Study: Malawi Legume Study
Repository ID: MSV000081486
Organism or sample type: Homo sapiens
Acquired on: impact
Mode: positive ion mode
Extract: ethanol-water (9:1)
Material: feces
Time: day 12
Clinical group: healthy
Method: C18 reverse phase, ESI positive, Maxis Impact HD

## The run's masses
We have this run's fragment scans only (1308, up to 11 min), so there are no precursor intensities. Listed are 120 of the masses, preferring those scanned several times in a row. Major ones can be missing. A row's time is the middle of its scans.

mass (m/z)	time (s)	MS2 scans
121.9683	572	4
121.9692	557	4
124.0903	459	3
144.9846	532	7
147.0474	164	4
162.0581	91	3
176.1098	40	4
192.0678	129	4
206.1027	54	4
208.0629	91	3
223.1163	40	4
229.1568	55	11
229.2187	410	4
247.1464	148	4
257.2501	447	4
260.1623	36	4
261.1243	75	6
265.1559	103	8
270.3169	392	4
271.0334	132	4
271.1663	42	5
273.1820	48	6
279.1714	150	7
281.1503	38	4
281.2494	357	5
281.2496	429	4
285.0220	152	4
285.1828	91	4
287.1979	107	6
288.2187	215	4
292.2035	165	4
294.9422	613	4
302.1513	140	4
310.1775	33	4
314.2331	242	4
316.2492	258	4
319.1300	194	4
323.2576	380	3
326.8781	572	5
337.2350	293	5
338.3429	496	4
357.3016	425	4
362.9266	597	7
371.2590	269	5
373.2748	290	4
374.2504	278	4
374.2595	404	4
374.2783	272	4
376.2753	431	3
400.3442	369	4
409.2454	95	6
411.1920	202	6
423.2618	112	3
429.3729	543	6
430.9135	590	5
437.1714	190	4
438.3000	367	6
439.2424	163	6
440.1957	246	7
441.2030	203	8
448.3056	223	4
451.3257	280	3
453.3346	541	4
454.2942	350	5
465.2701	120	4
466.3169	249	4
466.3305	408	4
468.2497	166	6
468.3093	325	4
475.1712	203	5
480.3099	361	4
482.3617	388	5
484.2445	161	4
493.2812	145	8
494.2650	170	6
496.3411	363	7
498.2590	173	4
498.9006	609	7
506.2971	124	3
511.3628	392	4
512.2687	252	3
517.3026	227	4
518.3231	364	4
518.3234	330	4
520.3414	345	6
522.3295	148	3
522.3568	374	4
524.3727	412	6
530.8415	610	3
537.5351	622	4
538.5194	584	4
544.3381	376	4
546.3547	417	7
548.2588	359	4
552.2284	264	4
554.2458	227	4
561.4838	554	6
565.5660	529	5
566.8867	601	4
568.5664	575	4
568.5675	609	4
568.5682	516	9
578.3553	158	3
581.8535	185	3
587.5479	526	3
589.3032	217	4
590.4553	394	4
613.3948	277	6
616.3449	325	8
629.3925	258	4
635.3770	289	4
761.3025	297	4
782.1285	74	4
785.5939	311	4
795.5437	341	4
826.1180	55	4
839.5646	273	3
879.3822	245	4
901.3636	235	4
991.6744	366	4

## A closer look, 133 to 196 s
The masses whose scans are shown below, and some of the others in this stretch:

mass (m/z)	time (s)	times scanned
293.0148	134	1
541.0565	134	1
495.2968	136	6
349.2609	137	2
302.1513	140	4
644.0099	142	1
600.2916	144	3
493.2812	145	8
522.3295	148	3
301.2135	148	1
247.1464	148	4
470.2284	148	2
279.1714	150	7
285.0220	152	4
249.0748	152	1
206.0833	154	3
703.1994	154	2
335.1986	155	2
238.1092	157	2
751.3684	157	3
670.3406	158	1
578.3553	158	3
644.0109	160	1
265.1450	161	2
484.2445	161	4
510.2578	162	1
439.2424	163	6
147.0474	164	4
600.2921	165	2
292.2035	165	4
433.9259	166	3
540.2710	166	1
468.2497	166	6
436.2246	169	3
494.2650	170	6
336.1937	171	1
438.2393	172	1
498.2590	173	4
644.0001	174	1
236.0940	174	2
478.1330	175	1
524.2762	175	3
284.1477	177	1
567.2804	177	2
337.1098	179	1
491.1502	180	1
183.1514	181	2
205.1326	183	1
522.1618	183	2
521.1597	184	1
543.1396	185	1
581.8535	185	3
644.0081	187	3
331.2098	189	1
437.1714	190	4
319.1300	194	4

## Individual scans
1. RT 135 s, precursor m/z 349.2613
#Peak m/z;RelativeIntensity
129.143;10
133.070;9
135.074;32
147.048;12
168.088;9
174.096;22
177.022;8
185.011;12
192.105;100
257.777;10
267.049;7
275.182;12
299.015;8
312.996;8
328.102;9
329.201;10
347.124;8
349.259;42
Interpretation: No confident formula. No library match.

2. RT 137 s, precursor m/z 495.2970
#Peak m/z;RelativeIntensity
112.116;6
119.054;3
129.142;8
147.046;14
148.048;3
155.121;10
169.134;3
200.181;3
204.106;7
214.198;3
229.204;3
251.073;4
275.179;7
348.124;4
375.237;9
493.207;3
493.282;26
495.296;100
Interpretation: Composition C28H39N4O4+; not identified further. A better scan would help confirm this.

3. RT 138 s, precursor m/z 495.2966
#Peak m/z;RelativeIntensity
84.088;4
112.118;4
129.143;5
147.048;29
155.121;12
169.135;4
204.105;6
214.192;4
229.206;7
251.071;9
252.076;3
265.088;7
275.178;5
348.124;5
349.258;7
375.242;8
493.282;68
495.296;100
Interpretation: Composition C28H39N4O4+; not identified further. A better scan would help confirm this.

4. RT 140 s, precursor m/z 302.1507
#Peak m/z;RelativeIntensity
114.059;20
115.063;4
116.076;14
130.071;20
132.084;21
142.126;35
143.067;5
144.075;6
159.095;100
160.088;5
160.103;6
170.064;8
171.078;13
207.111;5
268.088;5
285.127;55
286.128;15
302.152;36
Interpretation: Composition C16H20N3O3+; not identified further. A better scan would help confirm this. Some main peaks are unassigned, so the spectrum may be mixed.

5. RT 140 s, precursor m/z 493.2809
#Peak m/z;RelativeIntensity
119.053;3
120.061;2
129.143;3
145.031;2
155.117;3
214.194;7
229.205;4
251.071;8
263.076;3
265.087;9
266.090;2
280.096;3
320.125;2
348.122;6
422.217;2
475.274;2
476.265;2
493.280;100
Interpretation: Ion C28H37N4O4+, likely [M+H]+ of C28H36N4O4; structure open. A better scan would help confirm this.
Assigned peaks: 155.117 = C8H15N2O+; 251.071 = C16H11O3+; 263.076 = C11H11N4O4+; 265.087 = C17H13O3+; 280.096 = C17H14NO3+; 348.122 = C21H18NO4+; 475.274 = C28H35N4O3+ (loss of H2O); 493.280 = precursor
Candidates for C28H36N4O4 [M+H]+, with the chance of each: O=C1C2c3cc(ccc3OC2c2ccc(O)cc2)C2CC(O)=NCCCN1CCCCNCCCN2, p=30%; O=C1CC2NCCCNCCCCN(CCCN1)C(=O)C1c3c(cccc32)OC1c1ccc(O)cc1, p=9%; O=C1CC2NCCCNCCCCN(CCCN1)C(=O)C=Cc1ccc(O)c(c1)Oc1ccc2cc1, p=4%; none of these, p=57%

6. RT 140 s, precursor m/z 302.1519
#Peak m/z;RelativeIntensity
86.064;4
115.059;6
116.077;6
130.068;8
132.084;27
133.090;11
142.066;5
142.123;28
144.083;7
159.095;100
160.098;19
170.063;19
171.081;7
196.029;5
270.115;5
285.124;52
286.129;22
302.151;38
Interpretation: Composition C16H20N3O3+; not identified further. A better scan would help confirm this.

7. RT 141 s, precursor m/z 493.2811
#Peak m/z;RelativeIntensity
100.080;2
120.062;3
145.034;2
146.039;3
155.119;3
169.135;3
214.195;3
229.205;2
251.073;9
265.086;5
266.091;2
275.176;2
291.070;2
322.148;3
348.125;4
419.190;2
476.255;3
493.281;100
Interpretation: Tentative composition C28H37N4O4+. A better scan would help confirm this.

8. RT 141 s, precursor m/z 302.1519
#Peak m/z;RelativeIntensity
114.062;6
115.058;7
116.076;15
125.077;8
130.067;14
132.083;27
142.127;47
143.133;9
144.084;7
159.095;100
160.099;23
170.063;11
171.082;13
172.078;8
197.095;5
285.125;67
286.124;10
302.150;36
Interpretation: Composition C16H20N3O3+; not identified further. A better scan would help confirm this. Some main peaks are unassigned, so the spectrum may be mixed.

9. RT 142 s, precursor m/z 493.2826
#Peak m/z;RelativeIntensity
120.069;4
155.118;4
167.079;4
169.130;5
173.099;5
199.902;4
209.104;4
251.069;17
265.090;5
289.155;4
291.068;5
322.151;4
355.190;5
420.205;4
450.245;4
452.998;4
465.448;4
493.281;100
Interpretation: Tentative composition C28H37N4O4+. A better scan would help confirm this.

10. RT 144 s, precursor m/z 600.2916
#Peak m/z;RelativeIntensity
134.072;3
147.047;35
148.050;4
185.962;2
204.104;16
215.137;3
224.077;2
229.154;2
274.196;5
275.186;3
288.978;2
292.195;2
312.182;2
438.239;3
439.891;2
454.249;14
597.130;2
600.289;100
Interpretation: Tentative composition C31H42N3O9+. A better scan would help confirm this.

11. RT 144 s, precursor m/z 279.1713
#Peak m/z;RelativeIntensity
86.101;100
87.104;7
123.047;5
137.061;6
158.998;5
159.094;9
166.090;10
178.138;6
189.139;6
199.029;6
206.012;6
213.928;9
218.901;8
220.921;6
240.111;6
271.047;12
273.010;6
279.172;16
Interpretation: Ion C15H23N2O3+, likely [M+H]+ of C15H22N2O3; structure open. Some main peaks are unassigned, so the spectrum may be mixed.

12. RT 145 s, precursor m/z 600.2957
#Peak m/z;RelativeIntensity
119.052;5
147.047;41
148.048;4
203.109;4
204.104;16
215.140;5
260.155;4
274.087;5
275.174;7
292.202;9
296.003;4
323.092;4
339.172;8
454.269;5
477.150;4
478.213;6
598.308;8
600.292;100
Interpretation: Tentative composition C31H42N3O9+. A better scan would help confirm this.

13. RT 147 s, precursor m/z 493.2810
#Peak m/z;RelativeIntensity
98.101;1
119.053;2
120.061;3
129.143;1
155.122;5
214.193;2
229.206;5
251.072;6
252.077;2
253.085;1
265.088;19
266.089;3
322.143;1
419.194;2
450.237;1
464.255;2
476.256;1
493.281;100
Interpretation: Tentatively O=C1C2c3cc(ccc3OC2c2ccc(O)cc2)C2CC(O)=NCCCN1CCCCNCCCN2 or a related isomer (C28H36N4O4, [M+H]+). Class: 2-arylbenzofuran flavonoids.
Assigned peaks: 251.072 = C16H11O3+; 253.085 = C16H13O3+; 322.143 = C20H20NO3+; 419.194 = C25H27N2O4+ (loss of C3H10N2); 450.237 = C26H32N3O4+ (loss of C2H5N); 464.255 = C27H34N3O4+ (loss of CH3N); 476.256 = C28H34N3O4+ (loss of NH3); 493.281 = precursor
Candidates for C28H36N4O4 [M+H]+, with the chance of each: O=C1C2c3cc(ccc3OC2c2ccc(O)cc2)C2CC(O)=NCCCN1CCCCNCCCN2, p=35%; O=C1CC2NCCCNCCCCN(CCCN1)C(=O)C=Cc1ccc(O)c(c1)Oc1ccc2cc1, p=12%; O=C1CC2NCCCNCCCCN(CCCN1)C(=O)C1c3c(cccc32)OC1c1ccc(O)cc1, p=11%; O=C1CC2NCCCCNCCCN(CCCN1)C(=O)C1c3cc2ccc3OC1c1ccc(O)cc1, p=6%; none of these, p=36%

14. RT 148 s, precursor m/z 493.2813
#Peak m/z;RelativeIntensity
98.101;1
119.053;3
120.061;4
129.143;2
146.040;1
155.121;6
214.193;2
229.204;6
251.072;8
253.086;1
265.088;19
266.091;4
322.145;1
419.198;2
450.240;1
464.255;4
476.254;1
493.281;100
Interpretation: Tentatively O=C1C2c3cc(ccc3OC2c2ccc(O)cc2)C2CC(O)=NCCCN1CCCCNCCCN2 or a related isomer (C28H36N4O4, [M+H]+).
Assigned peaks: 253.086 = C16H13O3+; 322.145 = C20H20NO3+; 419.198 = C25H27N2O4+ (loss of C3H10N2); 450.240 = C26H32N3O4+ (loss of C2H5N); 464.255 = C27H34N3O4+ (loss of CH3N); 476.254 = C28H34N3O4+ (loss of NH3); 493.281 = precursor
Candidates for C28H36N4O4 [M+H]+, with the chance of each: O=C1C2c3cc(ccc3OC2c2ccc(O)cc2)C2CC(O)=NCCCN1CCCCNCCCN2, p=35%; O=C1CC2NCCCNCCCCN(CCCN1)C(=O)C=Cc1ccc(O)c(c1)Oc1ccc2cc1, p=12%; O=C1CC2NCCCNCCCCN(CCCN1)C(=O)C1c3c(cccc32)OC1c1ccc(O)cc1, p=11%; O=C1CC2NCCCCNCCCN(CCCN1)C(=O)C1c3cc2ccc3OC1c1ccc(O)cc1, p=6%; none of these, p=36%

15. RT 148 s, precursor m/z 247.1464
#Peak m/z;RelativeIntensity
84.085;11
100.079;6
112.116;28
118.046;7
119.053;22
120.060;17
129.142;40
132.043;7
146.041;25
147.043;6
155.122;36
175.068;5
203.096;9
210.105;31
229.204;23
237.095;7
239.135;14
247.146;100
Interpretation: Tentative composition C14H19N2O2+. A better scan would help confirm this. Some main peaks are unassigned, so the spectrum may be mixed.

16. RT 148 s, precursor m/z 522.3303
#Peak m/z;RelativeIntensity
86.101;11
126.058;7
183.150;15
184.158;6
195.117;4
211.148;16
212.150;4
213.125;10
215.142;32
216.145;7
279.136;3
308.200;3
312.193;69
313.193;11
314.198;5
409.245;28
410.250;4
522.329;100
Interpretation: Ion C26H44N5O6+, likely [M+H]+ of C26H43N5O6; structure open. Class: Polypeptides.
Assigned peaks: 183.150 = C10H19N2O+; 195.117 = C15H15+; 211.148 = C16H19+; 215.142 = C15H19O+; 312.193 = C15H26N3O4+; 409.245 = C20H33N4O5+; 522.329 = precursor
Candidates for C26H43N5O6 [M+H]+, with the chance of each: CCC(C)C(N)C(=O)N1CCCC1C(=O)N1CCCC1C(=O)N1CCCC1C(=O)NC(C(=O)O)C(C)C (in silico), p=8%; CC(C)CC(N)C(=O)N1CCCC1C(=O)N1CCCC1C(=O)N1CCCC1C(=O)NC(C(=O)O)C(C)C (in silico), p=8%; none of these, p=84%

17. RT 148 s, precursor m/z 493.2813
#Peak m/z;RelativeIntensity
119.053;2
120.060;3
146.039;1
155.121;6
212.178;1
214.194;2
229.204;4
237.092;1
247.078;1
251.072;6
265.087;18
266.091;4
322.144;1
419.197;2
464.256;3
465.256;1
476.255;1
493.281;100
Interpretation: Tentatively O=C1C2c3cc(ccc3OC2c2ccc(O)cc2)C2CC(O)=NCCCN1CCCCNCCCN2 or a related isomer (C28H36N4O4, [M+H]+).
Assigned peaks: 237.092 = C16H13O2+; 251.072 = C16H11O3+; 265.087 = C17H13O3+; 322.144 = C20H20NO3+; 419.197 = C25H27N2O4+ (loss of C3H10N2); 464.256 = C27H34N3O4+ (loss of CH3N); 476.255 = C28H34N3O4+ (loss of NH3); 493.281 = precursor
Candidates for C28H36N4O4 [M+H]+, with the chance of each: O=C1C2c3cc(ccc3OC2c2ccc(O)cc2)C2CC(O)=NCCCN1CCCCNCCCN2, p=35%; O=C1CC2NCCCNCCCCN(CCCN1)C(=O)C=Cc1ccc(O)c(c1)Oc1ccc2cc1, p=12%; O=C1CC2NCCCNCCCCN(CCCN1)C(=O)C1c3c(cccc32)OC1c1ccc(O)cc1, p=11%; O=C1CC2NCCCCNCCCN(CCCN1)C(=O)C1c3cc2ccc3OC1c1ccc(O)cc1, p=6%; none of these, p=36%

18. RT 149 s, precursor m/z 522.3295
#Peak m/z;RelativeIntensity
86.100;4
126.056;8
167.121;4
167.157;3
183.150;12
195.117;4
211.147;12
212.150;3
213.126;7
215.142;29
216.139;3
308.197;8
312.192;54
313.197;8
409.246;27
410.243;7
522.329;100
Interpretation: Ion C26H44N5O6+, likely [M+H]+ of C26H43N5O6; structure open. Class: Polypeptides.
Assigned peaks: 183.150 = C10H19N2O+; 195.117 = C15H15+; 211.147 = C16H19+; 216.139 = C14H18NO+; 308.197 = C16H26N3O3+; 312.192 = C15H26N3O4+; 410.243 = C24H32N3O3+; 522.329 = precursor
Candidates for C26H43N5O6 [M+H]+, with the chance of each: CCC(C)C(N)C(=O)N1CCCC1C(=O)N1CCCC1C(=O)N1CCCC1C(=O)NC(C(=O)O)C(C)C (in silico), p=8%; CC(C)CC(N)C(=O)N1CCCC1C(=O)N1CCCC1C(=O)N1CCCC1C(=O)NC(C(=O)O)C(C)C (in silico), p=8%; none of these, p=84%

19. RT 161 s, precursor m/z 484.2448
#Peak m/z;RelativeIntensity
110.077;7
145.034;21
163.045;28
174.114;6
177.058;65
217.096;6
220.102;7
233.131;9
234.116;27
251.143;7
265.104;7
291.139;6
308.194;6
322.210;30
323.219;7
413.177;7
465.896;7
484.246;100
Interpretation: Ion C26H34N3O6+, likely [M+H]+ of C26H33N3O6; structure open.
Assigned peaks: 217.096 = C12H13N2O2+; 233.131 = C18H17+; 251.143 = C18H19O+; 291.139 = C20H19O2+; 484.246 = precursor
Candidates for C26H33N3O6 [M+H]+, with the chance of each: Caffeoyl,feruloyl-spermidine, COc1cc(C=CC(=O)NCCCCNCCCNC(=O)C=Cc2ccc(O)c(O)c2)ccc1O, p=25%; COc1cc(C=CC(=O)NCCCNCCCCNC(=O)C=Cc2ccc(O)c(O)c2)ccc1O (in silico), p=9%; none of these, p=66%

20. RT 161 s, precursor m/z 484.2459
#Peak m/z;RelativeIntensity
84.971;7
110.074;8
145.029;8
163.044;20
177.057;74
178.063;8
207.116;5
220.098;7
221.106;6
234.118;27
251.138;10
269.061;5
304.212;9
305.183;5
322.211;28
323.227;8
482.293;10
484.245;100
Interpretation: Ion C26H34N3O6+, likely [M+H]+ of C26H33N3O6; structure open.
Assigned peaks: 145.029 = C9H5O2+; 207.116 = C16H15+; 220.098 = C12H14NO3+; 221.106 = C15H13N2+; 251.138 = C13H19N2O3+; 322.211 = C17H28N3O3+; 484.245 = precursor
Candidates for C26H33N3O6 [M+H]+, with the chance of each: Caffeoyl,feruloyl-spermidine, COc1cc(C=CC(=O)NCCCCNCCCNC(=O)C=Cc2ccc(O)c(O)c2)ccc1O, p=15%; COc1cc(C=CC(=O)NCCCNCCCCNC(=O)C=Cc2ccc(O)c(O)c2)ccc1O (in silico), p=3%; CN(CCCNCCCCNC(=O)C=Cc1ccc(O)c(O)c1)C(=O)C=Cc1ccc(O)c(O)c1, p=3%; none of these, p=79%

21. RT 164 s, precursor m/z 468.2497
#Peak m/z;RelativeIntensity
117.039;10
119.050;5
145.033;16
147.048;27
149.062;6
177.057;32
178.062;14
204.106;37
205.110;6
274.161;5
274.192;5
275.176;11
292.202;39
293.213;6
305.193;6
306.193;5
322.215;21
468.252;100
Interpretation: Ion C26H34N3O5+, likely [M+H]+ of C26H33N3O5; structure open.
Assigned peaks: 119.050 = C8H7O+; 274.161 = C20H20N+; 274.192 = C16H24N3O+; 275.176 = C16H23N2O2+; 292.202 = C16H26N3O2+; 468.252 = precursor
Candidates for C26H33N3O5 [M+H]+, with the chance of each: COc1cc(C=CC(=O)NCCCCNCCCNC(=O)C=Cc2ccc(O)cc2)ccc1O, p=19%; COc1cc(C=CC(=O)NCCCCNCCCNC(=O)C=Cc2cccc(O)c2)ccc1O (in silico), p=5%; COc1cc(C=CC(=O)N(CCCCN)CCCNC(=O)C=Cc2ccc(O)cc2)ccc1O, p=4%; COc1cc(C=CC(=O)NCCCNCCCCNC(=O)C=Cc2ccc(O)cc2)ccc1O, p=4%; none of these, p=68%

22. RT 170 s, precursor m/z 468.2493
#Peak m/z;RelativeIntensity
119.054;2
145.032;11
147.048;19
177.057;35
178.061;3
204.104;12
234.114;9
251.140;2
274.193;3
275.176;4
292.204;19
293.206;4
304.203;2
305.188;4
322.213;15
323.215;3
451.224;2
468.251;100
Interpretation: Tentatively COc1cc(C=CC(=O)NCCCCN(CCCN)C(=O)C=Cc2ccc(O)cc2)ccc1O or a related isomer (C26H33N3O5, [M+H]+). Class: Cinnamic acids and derivatives.
Assigned peaks: 234.114 = C13H16NO3+; 251.140 = C13H19N2O3+; 275.176 = C16H23N2O2+; 304.203 = C17H26N3O2+; 322.213 = C17H28N3O3+; 451.224 = C26H31N2O5+ (loss of NH3); 468.251 = precursor
Candidates for C26H33N3O5 [M+H]+, with the chance of each: COc1cc(C=CC(=O)NCCCCN(CCCN)C(=O)C=Cc2ccc(O)cc2)ccc1O, p=12%; COc1cc(C=CC(=O)NCCCCNCCCNC(=O)C=Cc2ccc(O)cc2)ccc1O, p=11%; COc1cc(C=CC(=O)N(CCCCN)CCCNC(=O)C=Cc2ccc(O)cc2)ccc1O, p=10%; COc1cc(C=CC(=O)NCCCNCCCCNC(=O)C=Cc2ccc(O)cc2)ccc1O, p=5%; none of these, p=62%

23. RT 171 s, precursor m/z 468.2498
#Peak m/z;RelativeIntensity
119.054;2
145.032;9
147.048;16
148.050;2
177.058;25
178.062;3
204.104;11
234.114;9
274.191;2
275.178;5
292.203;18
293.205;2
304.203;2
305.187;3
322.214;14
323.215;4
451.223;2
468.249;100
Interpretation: Tentatively COc1cc(C=CC(=O)NCCCCN(CCCN)C(=O)C=Cc2ccc(O)cc2)ccc1O or a related isomer (C26H33N3O5, [M+H]+).
Assigned peaks: 234.114 = C13H16NO3+; 274.191 = C16H24N3O+; 292.203 = C16H26N3O2+; 304.203 = C17H26N3O2+; 305.187 = C17H25N2O3+; 322.214 = C17H28N3O3+; 451.223 = C26H31N2O5+ (loss of NH3); 468.249 = precursor
Candidates for C26H33N3O5 [M+H]+, with the chance of each: COc1cc(C=CC(=O)NCCCCN(CCCN)C(=O)C=Cc2ccc(O)cc2)ccc1O, p=12%; COc1cc(C=CC(=O)NCCCCNCCCNC(=O)C=Cc2ccc(O)cc2)ccc1O, p=11%; COc1cc(C=CC(=O)N(CCCCN)CCCNC(=O)C=Cc2ccc(O)cc2)ccc1O, p=10%; COc1cc(C=CC(=O)NCCCNCCCCNC(=O)C=Cc2ccc(O)cc2)ccc1O, p=5%; none of these, p=62%

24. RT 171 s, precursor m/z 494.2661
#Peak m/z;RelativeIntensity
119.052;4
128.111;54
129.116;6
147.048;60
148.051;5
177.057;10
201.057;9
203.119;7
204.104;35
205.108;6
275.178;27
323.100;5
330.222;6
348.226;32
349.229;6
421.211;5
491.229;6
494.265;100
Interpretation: Ion C28H36N3O5+, likely [M+H]+ of C28H35N3O5; structure open.

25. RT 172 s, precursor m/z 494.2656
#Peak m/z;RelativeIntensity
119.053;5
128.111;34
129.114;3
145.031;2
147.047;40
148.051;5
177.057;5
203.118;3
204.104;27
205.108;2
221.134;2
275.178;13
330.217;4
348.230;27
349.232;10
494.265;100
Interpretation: Ion C28H36N3O5+, likely [M+H]+ of C28H35N3O5; structure open.

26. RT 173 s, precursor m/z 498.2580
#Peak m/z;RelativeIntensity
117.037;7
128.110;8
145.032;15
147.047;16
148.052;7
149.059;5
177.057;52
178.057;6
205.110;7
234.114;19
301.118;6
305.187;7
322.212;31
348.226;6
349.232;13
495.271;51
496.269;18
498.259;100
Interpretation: Tentatively Di-feruloyl-spermidine, COc1cc(C=CC(=O)NCCCCNCCCNC(=O)C=Cc2ccc(O)c(OC)c2)ccc1O or a related isomer (C27H35N3O6, [M+H]+).
Assigned peaks: 149.059 = C9H9O2+; 234.114 = C13H16NO3+; 301.118 = C16H17N2O4+; 305.187 = C17H25N2O3+; 322.212 = C17H28N3O3+; 498.259 = precursor

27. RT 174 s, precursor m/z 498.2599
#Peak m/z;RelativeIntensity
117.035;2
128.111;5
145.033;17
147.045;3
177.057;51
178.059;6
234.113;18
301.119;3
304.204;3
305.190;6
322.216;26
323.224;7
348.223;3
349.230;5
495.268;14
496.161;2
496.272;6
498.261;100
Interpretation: [M+H]+ of C27H35N3O6; best candidate, uncertain: Di-feruloyl-spermidine, COc1cc(C=CC(=O)NCCCCNCCCNC(=O)C=Cc2ccc(O)c(OC)c2)ccc1O. A better scan would help confirm this.
Assigned peaks: 147.045 = C9H7O2+; 234.113 = C13H16NO3+; 301.119 = C16H17N2O4+; 305.190 = C22H25O+; 322.216 = C22H28NO+; 349.230 = C23H29N2O+; 498.261 = precursor
Candidates for C27H35N3O6 [M+H]+, with the chance of each: Di-feruloyl-spermidine, COc1cc(C=CC(=O)NCCCCNCCCNC(=O)C=Cc2ccc(O)c(OC)c2)ccc1O, p=52%; COc1cc(C=CC(=O)NCCCCN(CCCN)C(=O)C=Cc2ccc(O)c(OC)c2)ccc1O, p=13%; COc1cc(C=CC(=O)NCCCN(CCCCN)C(=O)C=Cc2ccc(O)c(OC)c2)ccc1O, p=10%; COc1cc(C=CC(=O)N(CCCCNCCCN)C(=O)C=Cc2ccc(O)c(OC)c2)ccc1O, p=4%; none of these, p=21%

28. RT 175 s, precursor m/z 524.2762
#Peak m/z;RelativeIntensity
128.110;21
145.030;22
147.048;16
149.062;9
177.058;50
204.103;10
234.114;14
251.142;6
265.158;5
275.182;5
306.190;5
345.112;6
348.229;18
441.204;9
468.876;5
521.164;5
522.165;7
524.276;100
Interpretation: Tentative composition C29H38N3O6+.
Assigned peaks: 204.103 = C12H14NO2+; 234.114 = C13H16NO3+; 265.158 = C19H21O+; 306.190 = C14H28NO6+; 348.229 = C19H30N3O3+; 524.276 = precursor

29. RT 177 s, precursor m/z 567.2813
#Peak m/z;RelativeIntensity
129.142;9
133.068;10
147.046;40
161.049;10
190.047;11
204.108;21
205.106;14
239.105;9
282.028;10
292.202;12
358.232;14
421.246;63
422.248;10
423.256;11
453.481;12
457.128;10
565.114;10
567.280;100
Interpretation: Tentative composition C30H39N4O7+. A better scan would help confirm this.

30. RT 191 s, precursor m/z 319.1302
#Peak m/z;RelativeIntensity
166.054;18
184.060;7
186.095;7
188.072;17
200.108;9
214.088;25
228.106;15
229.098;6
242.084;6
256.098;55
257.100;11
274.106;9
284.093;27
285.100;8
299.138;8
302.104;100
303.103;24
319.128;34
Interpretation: Composition C16H19N2O5+; not identified further.
Assigned peaks: 184.060 = C8H10NO4+; 200.108 = C13H14NO+; 229.098 = C13H13N2O2+ (loss of C3H6O3); 256.098 = C15H14NO3+ (loss of CH5NO2); 274.106 = C15H16NO4+ (loss of CH3NO); 284.093 = C16H14NO4+ (loss of H2O + NH3); 302.104 = C16H16NO5+ (loss of NH3); 319.128 = precursor

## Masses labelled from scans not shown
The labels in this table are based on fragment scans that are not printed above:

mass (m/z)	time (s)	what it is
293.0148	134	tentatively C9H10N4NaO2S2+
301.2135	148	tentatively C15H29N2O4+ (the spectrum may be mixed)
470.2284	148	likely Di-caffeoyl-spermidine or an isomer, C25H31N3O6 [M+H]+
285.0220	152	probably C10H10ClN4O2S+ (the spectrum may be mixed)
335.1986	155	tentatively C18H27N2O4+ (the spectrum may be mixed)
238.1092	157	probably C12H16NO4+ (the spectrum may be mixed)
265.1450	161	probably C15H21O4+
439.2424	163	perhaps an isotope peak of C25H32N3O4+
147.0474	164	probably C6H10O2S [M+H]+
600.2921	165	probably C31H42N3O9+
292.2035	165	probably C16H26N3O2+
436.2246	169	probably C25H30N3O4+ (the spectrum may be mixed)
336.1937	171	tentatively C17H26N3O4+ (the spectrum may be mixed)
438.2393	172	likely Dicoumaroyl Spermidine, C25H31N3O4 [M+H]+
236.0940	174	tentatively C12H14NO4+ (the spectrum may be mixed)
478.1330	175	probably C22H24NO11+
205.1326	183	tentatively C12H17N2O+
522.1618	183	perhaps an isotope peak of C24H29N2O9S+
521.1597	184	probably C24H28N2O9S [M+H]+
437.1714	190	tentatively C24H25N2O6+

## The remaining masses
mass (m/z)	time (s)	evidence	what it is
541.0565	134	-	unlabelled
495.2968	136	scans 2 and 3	probably C28H39N4O4+
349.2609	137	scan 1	unlabelled
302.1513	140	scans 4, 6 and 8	probably C16H20N3O3+ (the spectrum may be mixed)
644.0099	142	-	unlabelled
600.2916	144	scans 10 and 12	tentatively C31H42N3O9+
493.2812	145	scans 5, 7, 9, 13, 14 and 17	tentatively O=C1C2c3cc(ccc3OC2c2ccc(O)cc2)C2CC(O)=NCCCN1CCCCNCCCN2 or an isomer, C28H36N4O4 [M+H]+
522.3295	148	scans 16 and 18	probably C26H43N5O6 [M+H]+
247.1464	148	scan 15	tentatively C14H19N2O2+ (the spectrum may be mixed)
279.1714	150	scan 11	probably C15H22N2O3 [M+H]+ (the spectrum may be mixed)
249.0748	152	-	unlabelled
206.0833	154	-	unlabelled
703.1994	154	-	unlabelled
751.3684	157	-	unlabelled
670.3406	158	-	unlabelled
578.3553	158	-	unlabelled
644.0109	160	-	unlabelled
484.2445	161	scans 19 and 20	probably C26H33N3O6 [M+H]+
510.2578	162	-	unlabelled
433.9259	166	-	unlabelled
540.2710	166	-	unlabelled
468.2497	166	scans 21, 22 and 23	tentatively COc1cc(C=CC(=O)NCCCCN(CCCN)C(=O)C=Cc2ccc(O)cc2)ccc1O or an isomer, C26H33N3O5 [M+H]+
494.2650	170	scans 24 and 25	probably C28H35N3O5 [M+H]+
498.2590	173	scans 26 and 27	tentatively Di-feruloyl-spermidine or an isomer, C27H35N3O6 [M+H]+
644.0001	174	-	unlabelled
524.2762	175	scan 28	tentatively C29H38N3O6+
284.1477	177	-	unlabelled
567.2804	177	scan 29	tentatively C30H39N4O7+
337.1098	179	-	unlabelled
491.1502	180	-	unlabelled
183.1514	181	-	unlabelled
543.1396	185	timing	probably [M+Na]+ of the molecule that gives 521.1597 (C24H28N2O9S)
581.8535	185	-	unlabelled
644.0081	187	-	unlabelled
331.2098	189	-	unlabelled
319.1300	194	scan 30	C16H19N2O5+

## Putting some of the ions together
- At 184 s, 2 masses probably come from one molecule, C24H28N2O9S: 521.1597 [M+H]+ and 543.1396 [M+Na]+.